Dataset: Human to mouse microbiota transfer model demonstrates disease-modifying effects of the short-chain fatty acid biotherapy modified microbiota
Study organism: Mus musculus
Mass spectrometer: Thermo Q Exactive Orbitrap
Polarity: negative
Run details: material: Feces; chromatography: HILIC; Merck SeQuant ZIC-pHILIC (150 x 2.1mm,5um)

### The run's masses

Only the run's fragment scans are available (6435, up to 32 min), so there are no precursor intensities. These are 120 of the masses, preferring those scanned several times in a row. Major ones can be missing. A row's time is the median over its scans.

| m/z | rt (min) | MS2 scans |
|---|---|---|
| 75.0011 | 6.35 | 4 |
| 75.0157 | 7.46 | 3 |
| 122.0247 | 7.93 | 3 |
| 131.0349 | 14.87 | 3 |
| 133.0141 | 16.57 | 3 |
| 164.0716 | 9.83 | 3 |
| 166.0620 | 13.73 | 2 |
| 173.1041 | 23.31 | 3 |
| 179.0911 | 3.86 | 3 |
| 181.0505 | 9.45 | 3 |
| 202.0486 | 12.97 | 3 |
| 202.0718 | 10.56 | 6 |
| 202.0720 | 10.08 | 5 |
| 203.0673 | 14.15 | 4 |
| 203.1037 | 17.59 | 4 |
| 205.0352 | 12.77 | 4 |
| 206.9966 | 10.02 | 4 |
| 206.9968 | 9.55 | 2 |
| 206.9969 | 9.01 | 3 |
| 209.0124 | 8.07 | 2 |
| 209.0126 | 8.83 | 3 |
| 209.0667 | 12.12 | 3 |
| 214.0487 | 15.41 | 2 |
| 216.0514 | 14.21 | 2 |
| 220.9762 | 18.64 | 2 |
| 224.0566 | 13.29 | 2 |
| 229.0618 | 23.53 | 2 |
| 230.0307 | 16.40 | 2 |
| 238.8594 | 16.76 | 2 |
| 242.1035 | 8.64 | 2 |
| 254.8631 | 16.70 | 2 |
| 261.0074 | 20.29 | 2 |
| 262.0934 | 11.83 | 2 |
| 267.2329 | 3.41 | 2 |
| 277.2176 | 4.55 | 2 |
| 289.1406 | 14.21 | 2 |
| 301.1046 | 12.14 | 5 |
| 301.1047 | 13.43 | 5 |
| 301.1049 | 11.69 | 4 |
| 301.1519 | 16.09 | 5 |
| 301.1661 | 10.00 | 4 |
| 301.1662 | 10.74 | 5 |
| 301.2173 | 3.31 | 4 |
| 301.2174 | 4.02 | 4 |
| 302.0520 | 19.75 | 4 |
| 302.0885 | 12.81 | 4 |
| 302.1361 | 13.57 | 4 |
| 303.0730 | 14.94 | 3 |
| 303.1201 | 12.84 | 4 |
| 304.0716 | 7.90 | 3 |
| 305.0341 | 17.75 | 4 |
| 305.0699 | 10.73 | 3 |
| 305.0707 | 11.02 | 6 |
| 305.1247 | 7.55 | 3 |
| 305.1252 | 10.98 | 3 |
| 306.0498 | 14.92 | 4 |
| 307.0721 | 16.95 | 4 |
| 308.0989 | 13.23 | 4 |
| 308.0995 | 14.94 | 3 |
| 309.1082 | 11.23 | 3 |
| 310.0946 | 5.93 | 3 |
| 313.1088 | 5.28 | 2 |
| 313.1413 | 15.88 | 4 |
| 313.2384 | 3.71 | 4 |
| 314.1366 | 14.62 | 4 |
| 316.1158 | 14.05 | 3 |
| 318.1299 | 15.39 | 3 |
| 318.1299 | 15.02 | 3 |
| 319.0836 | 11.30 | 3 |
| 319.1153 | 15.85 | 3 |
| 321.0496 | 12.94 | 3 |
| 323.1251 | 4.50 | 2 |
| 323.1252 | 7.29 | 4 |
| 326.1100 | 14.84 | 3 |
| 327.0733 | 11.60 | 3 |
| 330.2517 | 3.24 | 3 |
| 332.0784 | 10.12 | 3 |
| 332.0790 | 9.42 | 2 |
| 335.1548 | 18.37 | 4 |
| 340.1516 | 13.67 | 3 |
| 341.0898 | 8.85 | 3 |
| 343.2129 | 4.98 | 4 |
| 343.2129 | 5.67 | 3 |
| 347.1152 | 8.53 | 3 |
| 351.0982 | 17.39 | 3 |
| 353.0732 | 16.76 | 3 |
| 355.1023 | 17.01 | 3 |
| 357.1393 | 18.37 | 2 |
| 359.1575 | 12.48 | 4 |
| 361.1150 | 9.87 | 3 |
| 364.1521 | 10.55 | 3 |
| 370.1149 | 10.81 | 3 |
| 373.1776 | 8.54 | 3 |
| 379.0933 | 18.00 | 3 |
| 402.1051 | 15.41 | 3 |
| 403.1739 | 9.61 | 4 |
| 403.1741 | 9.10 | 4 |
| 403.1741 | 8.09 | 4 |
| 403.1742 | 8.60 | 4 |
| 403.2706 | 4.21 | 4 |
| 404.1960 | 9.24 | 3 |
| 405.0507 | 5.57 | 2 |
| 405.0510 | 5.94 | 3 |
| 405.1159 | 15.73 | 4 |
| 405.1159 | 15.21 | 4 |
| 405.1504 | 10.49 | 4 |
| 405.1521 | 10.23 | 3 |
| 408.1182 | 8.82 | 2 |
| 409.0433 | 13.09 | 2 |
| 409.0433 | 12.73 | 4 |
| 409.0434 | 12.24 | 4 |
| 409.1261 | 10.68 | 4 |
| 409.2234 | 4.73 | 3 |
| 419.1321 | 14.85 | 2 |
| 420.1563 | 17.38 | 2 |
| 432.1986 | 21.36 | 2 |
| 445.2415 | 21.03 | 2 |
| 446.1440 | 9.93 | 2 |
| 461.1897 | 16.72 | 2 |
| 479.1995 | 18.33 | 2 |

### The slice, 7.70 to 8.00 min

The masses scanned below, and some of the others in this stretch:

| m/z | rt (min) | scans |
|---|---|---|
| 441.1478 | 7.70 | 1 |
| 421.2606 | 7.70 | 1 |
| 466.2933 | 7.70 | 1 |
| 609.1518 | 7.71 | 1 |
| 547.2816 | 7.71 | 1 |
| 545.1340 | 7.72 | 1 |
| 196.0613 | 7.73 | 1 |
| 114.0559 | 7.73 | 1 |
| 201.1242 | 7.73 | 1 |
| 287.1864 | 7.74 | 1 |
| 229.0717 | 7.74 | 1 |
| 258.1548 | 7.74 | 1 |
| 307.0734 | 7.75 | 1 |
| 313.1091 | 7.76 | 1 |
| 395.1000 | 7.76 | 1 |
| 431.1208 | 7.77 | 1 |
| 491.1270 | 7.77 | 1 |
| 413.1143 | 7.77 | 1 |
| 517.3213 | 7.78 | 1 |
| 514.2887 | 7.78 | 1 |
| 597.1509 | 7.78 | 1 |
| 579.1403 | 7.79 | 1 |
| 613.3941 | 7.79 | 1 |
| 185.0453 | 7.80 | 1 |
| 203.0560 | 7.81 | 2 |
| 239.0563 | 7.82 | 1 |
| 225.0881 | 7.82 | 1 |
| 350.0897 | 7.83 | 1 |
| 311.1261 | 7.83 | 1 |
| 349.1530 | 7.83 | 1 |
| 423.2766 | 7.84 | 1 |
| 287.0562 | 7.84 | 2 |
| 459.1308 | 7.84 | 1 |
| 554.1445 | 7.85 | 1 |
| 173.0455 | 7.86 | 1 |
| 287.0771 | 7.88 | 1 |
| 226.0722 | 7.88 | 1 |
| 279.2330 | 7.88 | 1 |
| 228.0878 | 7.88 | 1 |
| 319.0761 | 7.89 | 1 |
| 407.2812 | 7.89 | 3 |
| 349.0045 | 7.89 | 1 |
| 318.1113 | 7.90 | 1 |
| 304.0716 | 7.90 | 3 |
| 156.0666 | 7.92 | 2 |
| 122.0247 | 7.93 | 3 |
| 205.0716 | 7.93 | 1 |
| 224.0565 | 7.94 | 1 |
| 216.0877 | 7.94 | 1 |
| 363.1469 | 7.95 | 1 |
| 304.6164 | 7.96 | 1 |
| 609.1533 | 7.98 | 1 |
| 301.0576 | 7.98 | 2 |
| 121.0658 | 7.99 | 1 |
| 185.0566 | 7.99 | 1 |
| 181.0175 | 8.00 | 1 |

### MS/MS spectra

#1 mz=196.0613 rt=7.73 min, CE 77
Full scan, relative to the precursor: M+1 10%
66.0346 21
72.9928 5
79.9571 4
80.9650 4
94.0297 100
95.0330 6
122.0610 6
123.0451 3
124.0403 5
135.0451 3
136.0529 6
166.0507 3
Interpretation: Ion C9H10NO4-, likely [M-H]- of C9H11NO4; structure open.
Candidates for C9H11NO4 [M-H]-, with the chance of each:
alapyridaine, CC(C(=O)[O-])[n+]1cc(O)ccc1CO (6%)
2-[2-formyl-5-(hydroxymethyl)pyrrol-1-yl]propanoic acid, CC(C(=O)O)n1c(C=O)ccc1CO (in silico) (3%)
CCn1cc(C(=O)O)c(=O)cc1CO (in silico) (3%)
none of these (88%)
Annotated peaks:
124.0403 = C6H6NO2- (C3H4O2 lost)
122.0610 = C7H8NO- (C2H2O3 lost)
94.0297 = C5H4NO-
72.9928 = C2HO3-
66.0346 = C4H4N-

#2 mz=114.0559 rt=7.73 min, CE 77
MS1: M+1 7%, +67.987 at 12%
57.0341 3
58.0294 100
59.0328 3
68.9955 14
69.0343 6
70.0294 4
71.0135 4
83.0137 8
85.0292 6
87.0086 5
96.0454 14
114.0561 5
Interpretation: Composition C5H8NO2-; not identified further.
Annotated peaks:
114.0561 = precursor
96.0454 = C5H6NO- (H2O lost)
85.0292 = C4H5O2- (CH3N lost)
83.0137 = C4H3O2- (CH5N lost)
70.0294 = C3H4NO- (C2H4O lost)
69.0343 = C4H5O- (CH3NO lost)
58.0294 = C2H4NO- (C3H4O lost)

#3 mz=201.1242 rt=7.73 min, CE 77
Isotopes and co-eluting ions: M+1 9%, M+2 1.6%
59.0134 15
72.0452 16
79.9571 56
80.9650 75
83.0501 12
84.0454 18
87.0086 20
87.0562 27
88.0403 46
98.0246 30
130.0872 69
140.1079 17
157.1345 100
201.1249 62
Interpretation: Ion C9H17N2O3-, likely [M-H]- of C9H18N2O3; structure open.
Annotated peaks:
201.1249 = precursor
157.1345 = C8H17N2O- (CO2 lost)
140.1079 = C8H14NO- (CH3NO2 lost)
130.0872 = C6H12NO2- (C3H5NO lost)
98.0246 = C4H4NO2-
88.0403 = C3H6NO2-
87.0562 = C3H7N2O-
87.0086 = C3H3O3-
84.0454 = C4H6NO-
83.0501 = C5H7O-
72.0452 = C3H6NO-
59.0134 = C2H3O2-

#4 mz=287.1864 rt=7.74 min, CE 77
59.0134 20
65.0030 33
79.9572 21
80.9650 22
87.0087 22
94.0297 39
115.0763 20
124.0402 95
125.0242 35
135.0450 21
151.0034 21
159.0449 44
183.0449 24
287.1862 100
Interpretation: Tentative composition C15H27O5-. The spectrum may be mixed.

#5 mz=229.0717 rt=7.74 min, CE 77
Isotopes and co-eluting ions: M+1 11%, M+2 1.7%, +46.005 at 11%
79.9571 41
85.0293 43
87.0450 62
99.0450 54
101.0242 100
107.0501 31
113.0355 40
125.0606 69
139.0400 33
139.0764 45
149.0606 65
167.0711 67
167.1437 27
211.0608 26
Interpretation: Ion C10H13O6-, likely [M-H]- of C10H14O6; structure open.
Annotated peaks:
211.0608 = C10H11O5- (H2O lost)
167.0711 = C9H11O3- (CH2O3 lost)
149.0606 = C9H9O2- (CH4O4 lost)
139.0764 = C8H11O2- (C2H2O4 lost)
139.0400 = C7H7O3- (C3H6O3 lost)
125.0606 = C7H9O2-
107.0501 = C7H7O-
101.0242 = C4H5O3-
99.0450 = C5H7O2-
87.0450 = C4H7O2-
85.0293 = C4H5O2-

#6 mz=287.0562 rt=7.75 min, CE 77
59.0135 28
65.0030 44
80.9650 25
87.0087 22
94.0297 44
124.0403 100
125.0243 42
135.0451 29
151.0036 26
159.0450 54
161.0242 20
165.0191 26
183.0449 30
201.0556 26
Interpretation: Ion C15H11O6-, likely [M-H]- of C15H12O6; structure open. The spectrum may be mixed.
Annotated peaks:
201.0556 = C12H9O3- (C3H2O3 lost)
183.0449 = C12H7O2-
165.0191 = C8H5O4-
161.0242 = C9H5O3-
159.0450 = C10H7O2-
135.0451 = C8H7O2-
125.0243 = C6H5O3-
87.0087 = C3H3O3-
65.0030 = C4HO-
59.0135 = C2H3O2-

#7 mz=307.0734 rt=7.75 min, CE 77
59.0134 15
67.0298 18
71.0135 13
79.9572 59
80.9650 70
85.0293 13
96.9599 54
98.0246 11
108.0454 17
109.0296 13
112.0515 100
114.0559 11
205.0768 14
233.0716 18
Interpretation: By mass alone: 114.0559 C5H8NO2-, 112.0515 C4H6N3O-, 109.0296 C6H5O2-, 108.0454 C6H6NO-, 98.0246 C4H4NO2-, 85.0293 C4H5O2-, 71.0135 C3H3O2-, 67.0298 C3H3N2-, 59.0134 C2H3O2-. Formula: undetermined. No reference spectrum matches. The spectrum may be mixed.

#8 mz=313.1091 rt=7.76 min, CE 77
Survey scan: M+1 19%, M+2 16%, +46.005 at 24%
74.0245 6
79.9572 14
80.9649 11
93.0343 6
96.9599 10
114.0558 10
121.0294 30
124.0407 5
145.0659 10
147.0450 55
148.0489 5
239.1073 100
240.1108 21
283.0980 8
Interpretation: Mass differences fit C2H2O3 to 239.1073. By mass alone: 114.0558 C5H8NO2-, 93.0343 C6H5O-, 74.0245 C2H4NO2-. Formula: undetermined. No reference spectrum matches.

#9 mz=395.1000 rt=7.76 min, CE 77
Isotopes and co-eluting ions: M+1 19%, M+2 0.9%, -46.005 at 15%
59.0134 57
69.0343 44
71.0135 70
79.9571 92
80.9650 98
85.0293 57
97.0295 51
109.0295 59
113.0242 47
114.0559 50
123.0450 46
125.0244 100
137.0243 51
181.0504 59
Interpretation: By mass alone: 125.0244 C6H5O3-, 123.0450 C7H7O2-, 114.0559 C5H8NO2-, 113.0242 C5H5O3-, 109.0295 C6H5O2-, 97.0295 C5H5O2-, 85.0293 C4H5O2-, 71.0135 C3H3O2-, 69.0343 C4H5O-, 59.0134 C2H3O2-. Formula: undetermined. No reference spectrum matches.

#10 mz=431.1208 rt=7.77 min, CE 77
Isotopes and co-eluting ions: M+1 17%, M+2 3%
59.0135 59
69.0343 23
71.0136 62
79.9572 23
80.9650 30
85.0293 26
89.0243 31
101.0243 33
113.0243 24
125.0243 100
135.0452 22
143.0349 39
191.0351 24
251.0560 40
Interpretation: Candidate ion formulas, none certain: C19H19N4O8-, score 0.63. If right, neutral C19H20N4O8, [M-H]-. Assuming C19H19N4O8-: fragment formulas: 251.0560 C12H11O6-, 143.0349 C6H7O4-, 135.0452 C8H7O2-, 125.0243 C6H5O3-, 113.0243 C5H5O3-, 101.0243 C4H5O3-, 89.0243 C3H5O3-, 85.0293 C4H5O2-, 71.0136 C3H3O2-, 69.0343 C4H5O-, 59.0135 C2H3O2-. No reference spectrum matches. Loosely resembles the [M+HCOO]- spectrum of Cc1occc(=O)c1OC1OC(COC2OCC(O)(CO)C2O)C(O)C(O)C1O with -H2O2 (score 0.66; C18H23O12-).

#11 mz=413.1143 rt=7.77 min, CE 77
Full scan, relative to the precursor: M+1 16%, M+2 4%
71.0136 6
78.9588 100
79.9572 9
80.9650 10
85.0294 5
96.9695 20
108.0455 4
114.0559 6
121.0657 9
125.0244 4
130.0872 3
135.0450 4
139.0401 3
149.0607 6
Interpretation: By mass alone: 121.0657 C8H9O-, 114.0559 C5H8NO2-, 71.0136 C3H3O2-. Formula: undetermined. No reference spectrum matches.

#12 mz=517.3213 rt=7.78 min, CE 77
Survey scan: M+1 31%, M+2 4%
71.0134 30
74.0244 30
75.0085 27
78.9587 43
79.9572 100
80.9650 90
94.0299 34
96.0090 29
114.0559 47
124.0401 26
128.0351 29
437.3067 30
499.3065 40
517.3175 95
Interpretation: By mass alone: 128.0351 C5H6NO3-, 124.0401 C6H6NO2-, 114.0559 C5H8NO2-, 96.0090 C4H2NO2-, 94.0299 C5H4NO-, 75.0085 C2H3O3-, 74.0244 C2H4NO2-, 71.0134 C3H3O2-. Formula: undetermined. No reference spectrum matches.

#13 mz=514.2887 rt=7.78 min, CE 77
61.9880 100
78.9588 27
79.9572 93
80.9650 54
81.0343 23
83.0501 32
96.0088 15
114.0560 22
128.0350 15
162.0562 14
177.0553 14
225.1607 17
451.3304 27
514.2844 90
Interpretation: By mass alone: 128.0350 C5H6NO3-, 114.0560 C5H8NO2-, 96.0088 C4H2NO2-, 83.0501 C5H7O-, 81.0343 C5H5O-. Formula: undetermined. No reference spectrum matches. The spectrum may be mixed.

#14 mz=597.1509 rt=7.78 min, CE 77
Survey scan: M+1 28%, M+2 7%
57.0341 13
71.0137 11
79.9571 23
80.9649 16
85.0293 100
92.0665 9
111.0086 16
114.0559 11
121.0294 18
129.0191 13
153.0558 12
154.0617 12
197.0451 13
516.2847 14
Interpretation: By mass alone: 154.0617 C6H8N3O2-, 153.0558 C8H9O3-, 114.0559 C5H8NO2-, 111.0086 C5H3O3-, 85.0293 C4H5O2-, 71.0137 C3H3O2-, 57.0341 C3H5O-. Formula: undetermined. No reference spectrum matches.

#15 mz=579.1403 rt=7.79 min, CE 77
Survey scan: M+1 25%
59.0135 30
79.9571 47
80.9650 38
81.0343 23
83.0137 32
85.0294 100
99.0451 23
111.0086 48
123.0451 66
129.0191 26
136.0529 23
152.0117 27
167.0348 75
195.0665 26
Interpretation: By mass alone: 129.0191 C5H5O4-, 123.0451 C7H7O2-, 111.0086 C5H3O3-, 99.0451 C5H7O2-, 85.0294 C4H5O2-, 83.0137 C4H3O2-, 81.0343 C5H5O-, 59.0135 C2H3O2-. Formula: undetermined. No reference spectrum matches.

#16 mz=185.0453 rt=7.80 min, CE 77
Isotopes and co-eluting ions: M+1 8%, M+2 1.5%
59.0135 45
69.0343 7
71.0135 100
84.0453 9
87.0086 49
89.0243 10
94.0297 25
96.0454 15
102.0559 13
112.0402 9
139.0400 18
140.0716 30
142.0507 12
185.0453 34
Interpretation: Tentative composition C8H9O5-.
Annotated peaks:
185.0453 = precursor
139.0400 = C7H7O3- (CH2O2 lost)
89.0243 = C3H5O3- (C5H4O2 lost)
87.0086 = C3H3O3- (C5H6O2 lost)
71.0135 = C3H3O2-
69.0343 = C4H5O-
59.0135 = C2H3O2-

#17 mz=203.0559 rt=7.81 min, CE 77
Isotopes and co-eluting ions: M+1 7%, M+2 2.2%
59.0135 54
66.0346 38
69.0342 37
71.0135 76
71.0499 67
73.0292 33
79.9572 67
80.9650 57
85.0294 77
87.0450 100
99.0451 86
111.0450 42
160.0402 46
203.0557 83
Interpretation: Composition C8H11O6-; not identified further.
Annotated peaks:
203.0557 = precursor
111.0450 = C6H7O2- (C2H4O4 lost)
99.0451 = C5H7O2-
87.0450 = C4H7O2-
85.0294 = C4H5O2-
73.0292 = C3H5O2-
71.0499 = C4H7O-
71.0135 = C3H3O2-
69.0342 = C4H5O-
59.0135 = C2H3O2-

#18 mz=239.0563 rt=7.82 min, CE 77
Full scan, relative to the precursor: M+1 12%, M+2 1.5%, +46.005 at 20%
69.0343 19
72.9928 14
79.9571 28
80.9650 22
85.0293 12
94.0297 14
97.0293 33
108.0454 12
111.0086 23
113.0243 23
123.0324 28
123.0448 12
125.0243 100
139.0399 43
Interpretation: Composition C11H11O6-; not identified further.
Annotated peaks:
139.0399 = C7H7O3-
125.0243 = C6H5O3-
123.0448 = C7H7O2-
113.0243 = C5H5O3-
111.0086 = C5H3O3-
97.0293 = C5H5O2-
85.0293 = C4H5O2-
72.9928 = C2HO3-
69.0343 = C4H5O-

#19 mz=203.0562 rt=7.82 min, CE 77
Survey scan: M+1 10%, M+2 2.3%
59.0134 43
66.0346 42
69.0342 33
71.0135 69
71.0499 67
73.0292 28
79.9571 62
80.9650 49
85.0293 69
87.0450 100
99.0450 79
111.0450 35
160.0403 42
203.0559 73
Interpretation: Composition C8H11O6-; not identified further.
Annotated peaks:
203.0559 = precursor
111.0450 = C6H7O2- (C2H4O4 lost)
99.0450 = C5H7O2-
87.0450 = C4H7O2-
85.0293 = C4H5O2-
73.0292 = C3H5O2-
71.0499 = C4H7O-
71.0135 = C3H3O2-
69.0342 = C4H5O-
59.0134 = C2H3O2-

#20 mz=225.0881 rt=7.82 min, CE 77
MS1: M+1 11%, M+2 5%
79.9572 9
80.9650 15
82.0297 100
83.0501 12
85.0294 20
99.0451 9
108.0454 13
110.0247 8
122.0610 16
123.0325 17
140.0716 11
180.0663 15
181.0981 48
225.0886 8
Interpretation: Composition C10H13N2O4-; not identified further. Class: Carboxylic acids and derivatives.
Annotated peaks:
225.0886 = precursor
181.0981 = C9H13N2O2- (CO2 lost)
180.0663 = C9H10NO3- (CH3NO lost)
140.0716 = C7H10NO2- (C3H3NO2 lost)
123.0325 = C6H5NO2-•
122.0610 = C7H8NO-
110.0247 = C5H4NO2-
108.0454 = C6H6NO-
99.0451 = C5H7O2-
85.0294 = C4H5O2-
83.0501 = C5H7O-
82.0297 = C4H4NO-

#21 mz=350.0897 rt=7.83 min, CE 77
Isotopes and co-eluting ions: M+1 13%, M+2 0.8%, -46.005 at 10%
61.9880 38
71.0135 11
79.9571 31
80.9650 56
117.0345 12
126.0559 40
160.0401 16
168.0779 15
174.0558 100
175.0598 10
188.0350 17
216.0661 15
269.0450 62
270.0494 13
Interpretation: By mass alone: 168.0779 C7H10N3O2-, 126.0559 C6H8NO2-, 71.0135 C3H3O2-. Formula: undetermined. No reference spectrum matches.

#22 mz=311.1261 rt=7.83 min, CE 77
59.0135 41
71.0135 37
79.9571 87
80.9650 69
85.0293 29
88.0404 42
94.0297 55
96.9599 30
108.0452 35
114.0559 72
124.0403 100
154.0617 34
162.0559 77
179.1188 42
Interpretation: By mass alone: 154.0617 C6H8N3O2-, 124.0403 C6H6NO2-, 114.0559 C5H8NO2-, 108.0452 C6H6NO-, 94.0297 C5H4NO-, 88.0404 C3H6NO2-, 85.0293 C4H5O2-, 71.0135 C3H3O2-, 59.0135 C2H3O2-. Formula: undetermined. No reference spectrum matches. The spectrum may be mixed.

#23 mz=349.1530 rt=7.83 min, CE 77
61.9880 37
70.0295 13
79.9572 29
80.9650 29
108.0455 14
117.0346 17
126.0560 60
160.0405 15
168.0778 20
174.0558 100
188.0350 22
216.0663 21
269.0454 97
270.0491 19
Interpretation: By mass alone: 168.0778 C7H10N3O2-, 126.0560 C6H8NO2-, 108.0455 C6H6NO-, 70.0295 C3H4NO-. Formula: undetermined. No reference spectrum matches. The spectrum may be mixed.

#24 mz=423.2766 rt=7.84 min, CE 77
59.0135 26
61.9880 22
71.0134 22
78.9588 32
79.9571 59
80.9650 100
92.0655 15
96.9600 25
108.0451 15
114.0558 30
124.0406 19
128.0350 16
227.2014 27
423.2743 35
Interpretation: By mass alone: 128.0350 C5H6NO3-, 124.0406 C6H6NO2-, 114.0558 C5H8NO2-, 108.0451 C6H6NO-, 71.0134 C3H3O2-, 59.0135 C2H3O2-. Formula: undetermined. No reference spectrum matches. The spectrum may be mixed.

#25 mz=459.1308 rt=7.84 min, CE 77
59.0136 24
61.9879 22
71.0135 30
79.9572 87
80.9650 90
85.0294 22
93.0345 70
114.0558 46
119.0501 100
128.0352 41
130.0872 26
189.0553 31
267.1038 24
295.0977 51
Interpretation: By mass alone: 130.0872 C6H12NO2-, 128.0352 C5H6NO3-, 114.0558 C5H8NO2-, 93.0345 C6H5O-, 85.0294 C4H5O2-, 71.0135 C3H3O2-, 59.0136 C2H3O2-. Formula: undetermined. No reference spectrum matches. The spectrum may be mixed.

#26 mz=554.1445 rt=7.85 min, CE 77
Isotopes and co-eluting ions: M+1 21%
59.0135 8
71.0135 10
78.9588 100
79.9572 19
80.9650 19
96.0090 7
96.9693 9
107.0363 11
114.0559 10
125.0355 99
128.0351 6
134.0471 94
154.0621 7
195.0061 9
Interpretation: By mass alone: 154.0621 C6H8N3O2-, 134.0471 C5H4N5-, 128.0351 C5H6NO3-, 125.0355 C5H5N2O2-, 114.0559 C5H8NO2-, 107.0363 C4H3N4-, 96.0090 C4H2NO2-, 71.0135 C3H3O2-, 59.0135 C2H3O2-. Formula: undetermined. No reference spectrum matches.

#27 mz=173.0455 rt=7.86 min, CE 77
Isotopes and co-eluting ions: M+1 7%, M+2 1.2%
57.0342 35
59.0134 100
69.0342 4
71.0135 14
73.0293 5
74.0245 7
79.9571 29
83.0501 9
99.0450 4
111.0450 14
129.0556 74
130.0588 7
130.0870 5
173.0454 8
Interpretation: Composition C7H9O5-; not identified further.
Annotated peaks:
173.0454 = precursor
129.0556 = C6H9O3- (CO2 lost)
111.0450 = C6H7O2- (CH2O3 lost)
99.0450 = C5H7O2- (C2H2O3 lost)
83.0501 = C5H7O- (C2H2O4 lost)
73.0293 = C3H5O2-
71.0135 = C3H3O2-
69.0342 = C4H5O-
59.0134 = C2H3O2-
57.0342 = C3H5O-

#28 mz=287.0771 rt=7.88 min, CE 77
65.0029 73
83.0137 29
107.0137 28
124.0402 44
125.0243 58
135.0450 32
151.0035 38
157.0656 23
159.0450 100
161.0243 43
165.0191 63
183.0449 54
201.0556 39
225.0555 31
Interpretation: Composition C12H15O8-; not identified further.
Annotated peaks:
165.0191 = C8H5O4-
161.0243 = C9H5O3-
159.0450 = C10H7O2-
157.0656 = C11H9O-
135.0450 = C8H7O2-
125.0243 = C6H5O3-
83.0137 = C4H3O2-
65.0029 = C4HO-

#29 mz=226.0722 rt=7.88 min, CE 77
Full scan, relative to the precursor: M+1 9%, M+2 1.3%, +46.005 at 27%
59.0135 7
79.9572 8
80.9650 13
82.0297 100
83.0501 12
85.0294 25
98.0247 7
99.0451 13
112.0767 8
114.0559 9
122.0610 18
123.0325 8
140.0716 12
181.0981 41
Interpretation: Ion C10H12NO5-, likely [M-H]- of C10H13NO5; structure open.
Annotated peaks:
140.0716 = C7H10NO2- (C3H2O3 lost)
122.0610 = C7H8NO-
114.0559 = C5H8NO2-
112.0767 = C6H10NO-
99.0451 = C5H7O2-
98.0247 = C4H4NO2-
85.0294 = C4H5O2-
83.0501 = C5H7O-
82.0297 = C4H4NO-
59.0135 = C2H3O2-

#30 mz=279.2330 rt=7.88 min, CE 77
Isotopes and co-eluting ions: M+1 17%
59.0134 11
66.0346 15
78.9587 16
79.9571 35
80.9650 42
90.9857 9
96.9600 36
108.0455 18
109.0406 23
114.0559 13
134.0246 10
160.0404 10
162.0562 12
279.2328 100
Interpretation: Tentative composition C18H31O2-. Much of the strong signal is not assigned to this ion.

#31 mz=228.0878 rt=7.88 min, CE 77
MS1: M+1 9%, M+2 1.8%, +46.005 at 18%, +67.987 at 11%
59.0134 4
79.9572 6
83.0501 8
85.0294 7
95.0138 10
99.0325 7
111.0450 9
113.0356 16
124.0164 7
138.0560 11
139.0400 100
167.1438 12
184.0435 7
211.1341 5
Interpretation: Tentative composition C10H14NO5-.
Annotated peaks:
139.0400 = C7H7O3- (C3H7NO2 lost)
138.0560 = C7H8NO2- (C3H6O3 lost)
111.0450 = C6H7O2-
95.0138 = C5H3O2-
85.0294 = C4H5O2-
83.0501 = C5H7O-
59.0134 = C2H3O2-

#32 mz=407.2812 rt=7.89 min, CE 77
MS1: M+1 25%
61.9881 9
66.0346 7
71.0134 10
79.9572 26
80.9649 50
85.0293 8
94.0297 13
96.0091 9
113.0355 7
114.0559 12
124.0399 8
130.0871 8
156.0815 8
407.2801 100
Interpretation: By mass alone: 156.0815 C11H10N-, 130.0871 C6H12NO2-, 124.0399 C6H6NO2-, 114.0559 C5H8NO2-, 113.0355 C4H5N2O2-, 96.0091 C4H2NO2-, 94.0297 C5H4NO-, 85.0293 C4H5O2-, 71.0134 C3H3O2-, 66.0346 C4H4N-. Formula: undetermined. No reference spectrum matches.

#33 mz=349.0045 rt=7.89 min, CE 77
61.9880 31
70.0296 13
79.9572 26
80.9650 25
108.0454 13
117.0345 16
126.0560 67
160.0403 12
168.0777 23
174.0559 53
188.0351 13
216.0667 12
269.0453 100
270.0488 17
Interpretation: By mass alone: 126.0560 C6H8NO2-, 108.0454 C6H6NO-, 70.0296 C3H4NO-. Formula: undetermined. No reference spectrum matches. The spectrum may be mixed.

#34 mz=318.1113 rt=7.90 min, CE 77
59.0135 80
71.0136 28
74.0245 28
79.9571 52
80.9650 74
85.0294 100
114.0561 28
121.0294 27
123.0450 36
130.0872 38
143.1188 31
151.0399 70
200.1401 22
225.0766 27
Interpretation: By mass alone: 143.1188 C7H15N2O-, 130.0872 C6H12NO2-, 123.0450 C7H7O2-, 114.0561 C5H8NO2-, 85.0294 C4H5O2-, 74.0245 C2H4NO2-, 71.0136 C3H3O2-, 59.0135 C2H3O2-. Formula: undetermined. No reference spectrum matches. The spectrum may be mixed.

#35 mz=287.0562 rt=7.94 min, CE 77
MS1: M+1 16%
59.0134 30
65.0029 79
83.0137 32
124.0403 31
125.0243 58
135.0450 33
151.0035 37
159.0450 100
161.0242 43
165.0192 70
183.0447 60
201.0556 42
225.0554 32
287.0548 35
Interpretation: Ion C15H11O6-, likely [M-H]- of C15H12O6; structure open.
Annotated peaks:
287.0548 = precursor
225.0554 = C14H9O3- (CH2O3 lost)
201.0556 = C12H9O3- (C3H2O3 lost)
183.0447 = C12H7O2-
165.0192 = C8H5O4-
161.0242 = C9H5O3-
159.0450 = C10H7O2-
135.0450 = C8H7O2-
125.0243 = C6H5O3-
83.0137 = C4H3O2-
65.0029 = C4HO-
59.0134 = C2H3O2-

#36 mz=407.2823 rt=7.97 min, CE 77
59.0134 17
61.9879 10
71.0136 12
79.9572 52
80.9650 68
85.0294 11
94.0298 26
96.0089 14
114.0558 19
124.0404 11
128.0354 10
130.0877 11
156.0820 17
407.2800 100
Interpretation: By mass alone: 156.0820 C11H10N-, 130.0877 C6H12NO2-, 128.0354 C5H6NO3-, 124.0404 C6H6NO2-, 114.0558 C5H8NO2-, 96.0089 C4H2NO2-, 94.0298 C5H4NO-, 85.0294 C4H5O2-, 71.0136 C3H3O2-, 59.0134 C2H3O2-. Formula: undetermined. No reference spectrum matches. The spectrum may be mixed.

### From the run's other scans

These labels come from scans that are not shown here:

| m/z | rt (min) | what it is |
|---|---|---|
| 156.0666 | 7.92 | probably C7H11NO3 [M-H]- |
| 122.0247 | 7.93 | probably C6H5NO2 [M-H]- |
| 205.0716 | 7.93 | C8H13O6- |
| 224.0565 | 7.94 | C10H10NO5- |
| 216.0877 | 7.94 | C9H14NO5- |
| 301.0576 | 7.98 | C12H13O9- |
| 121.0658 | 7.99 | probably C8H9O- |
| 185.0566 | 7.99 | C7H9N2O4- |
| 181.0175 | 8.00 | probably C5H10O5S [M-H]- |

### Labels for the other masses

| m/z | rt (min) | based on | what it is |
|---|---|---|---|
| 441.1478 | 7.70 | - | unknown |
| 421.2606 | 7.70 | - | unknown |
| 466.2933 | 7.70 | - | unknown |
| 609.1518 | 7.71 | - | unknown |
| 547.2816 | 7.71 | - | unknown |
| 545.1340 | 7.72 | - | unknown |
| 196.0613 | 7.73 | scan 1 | probably C9H11NO4 [M-H]- |
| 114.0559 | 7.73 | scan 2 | C5H8NO2- |
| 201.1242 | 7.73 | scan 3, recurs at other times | probably C9H18N2O3 [M-H]- (perhaps background, or a peak's tail) |
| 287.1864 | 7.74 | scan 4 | tentatively C15H27O5- (the spectrum may be mixed) |
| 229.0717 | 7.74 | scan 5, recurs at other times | probably C10H14O6 [M-H]- (perhaps background, or a peak's tail) |
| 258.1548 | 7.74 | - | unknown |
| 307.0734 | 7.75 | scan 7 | unknown |
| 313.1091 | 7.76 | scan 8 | unknown |
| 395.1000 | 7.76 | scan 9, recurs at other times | unknown (perhaps background, or a peak's tail) |
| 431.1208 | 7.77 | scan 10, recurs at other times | unknown (perhaps background, or a peak's tail) |
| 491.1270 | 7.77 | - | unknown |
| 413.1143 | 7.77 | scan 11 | unknown |
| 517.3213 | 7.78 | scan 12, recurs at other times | unknown (perhaps background, or a peak's tail) |
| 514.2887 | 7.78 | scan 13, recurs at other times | unknown (perhaps background, or a peak's tail) |
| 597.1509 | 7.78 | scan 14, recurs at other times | unknown (perhaps background, or a peak's tail) |
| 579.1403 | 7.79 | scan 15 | unknown |
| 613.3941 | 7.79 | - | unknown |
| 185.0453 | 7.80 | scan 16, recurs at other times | tentatively C8H9O5- (perhaps background, or a peak's tail) |
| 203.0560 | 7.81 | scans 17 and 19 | C8H11O6- |
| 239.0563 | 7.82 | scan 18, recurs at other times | C11H11O6- (perhaps background, or a peak's tail) |
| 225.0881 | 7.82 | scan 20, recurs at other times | C10H13N2O4- (perhaps background, or a peak's tail) |
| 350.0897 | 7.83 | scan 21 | unknown |
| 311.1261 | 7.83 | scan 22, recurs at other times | unknown (perhaps background, or a peak's tail) |
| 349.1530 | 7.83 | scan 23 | unknown |
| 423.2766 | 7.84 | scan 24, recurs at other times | unknown (perhaps background, or a peak's tail) |
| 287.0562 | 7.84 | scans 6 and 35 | probably C15H12O6 [M-H]- (the spectrum may be mixed) |
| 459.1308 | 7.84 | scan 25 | unknown |
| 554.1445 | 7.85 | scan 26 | unknown |
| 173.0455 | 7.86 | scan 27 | C7H9O5- |
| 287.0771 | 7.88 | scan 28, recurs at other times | C12H15O8- (perhaps background, or a peak's tail) |
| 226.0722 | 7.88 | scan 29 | probably C10H13NO5 [M-H]- |
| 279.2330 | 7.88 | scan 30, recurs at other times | tentatively C18H31O2- (the spectrum may be mixed) (perhaps background, or a peak's tail) |
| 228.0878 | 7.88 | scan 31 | tentatively C10H14NO5- |
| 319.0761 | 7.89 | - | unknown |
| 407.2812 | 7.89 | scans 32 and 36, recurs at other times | unknown (perhaps background, or a peak's tail) |
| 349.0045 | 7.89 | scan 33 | unknown |
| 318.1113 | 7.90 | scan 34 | unknown |
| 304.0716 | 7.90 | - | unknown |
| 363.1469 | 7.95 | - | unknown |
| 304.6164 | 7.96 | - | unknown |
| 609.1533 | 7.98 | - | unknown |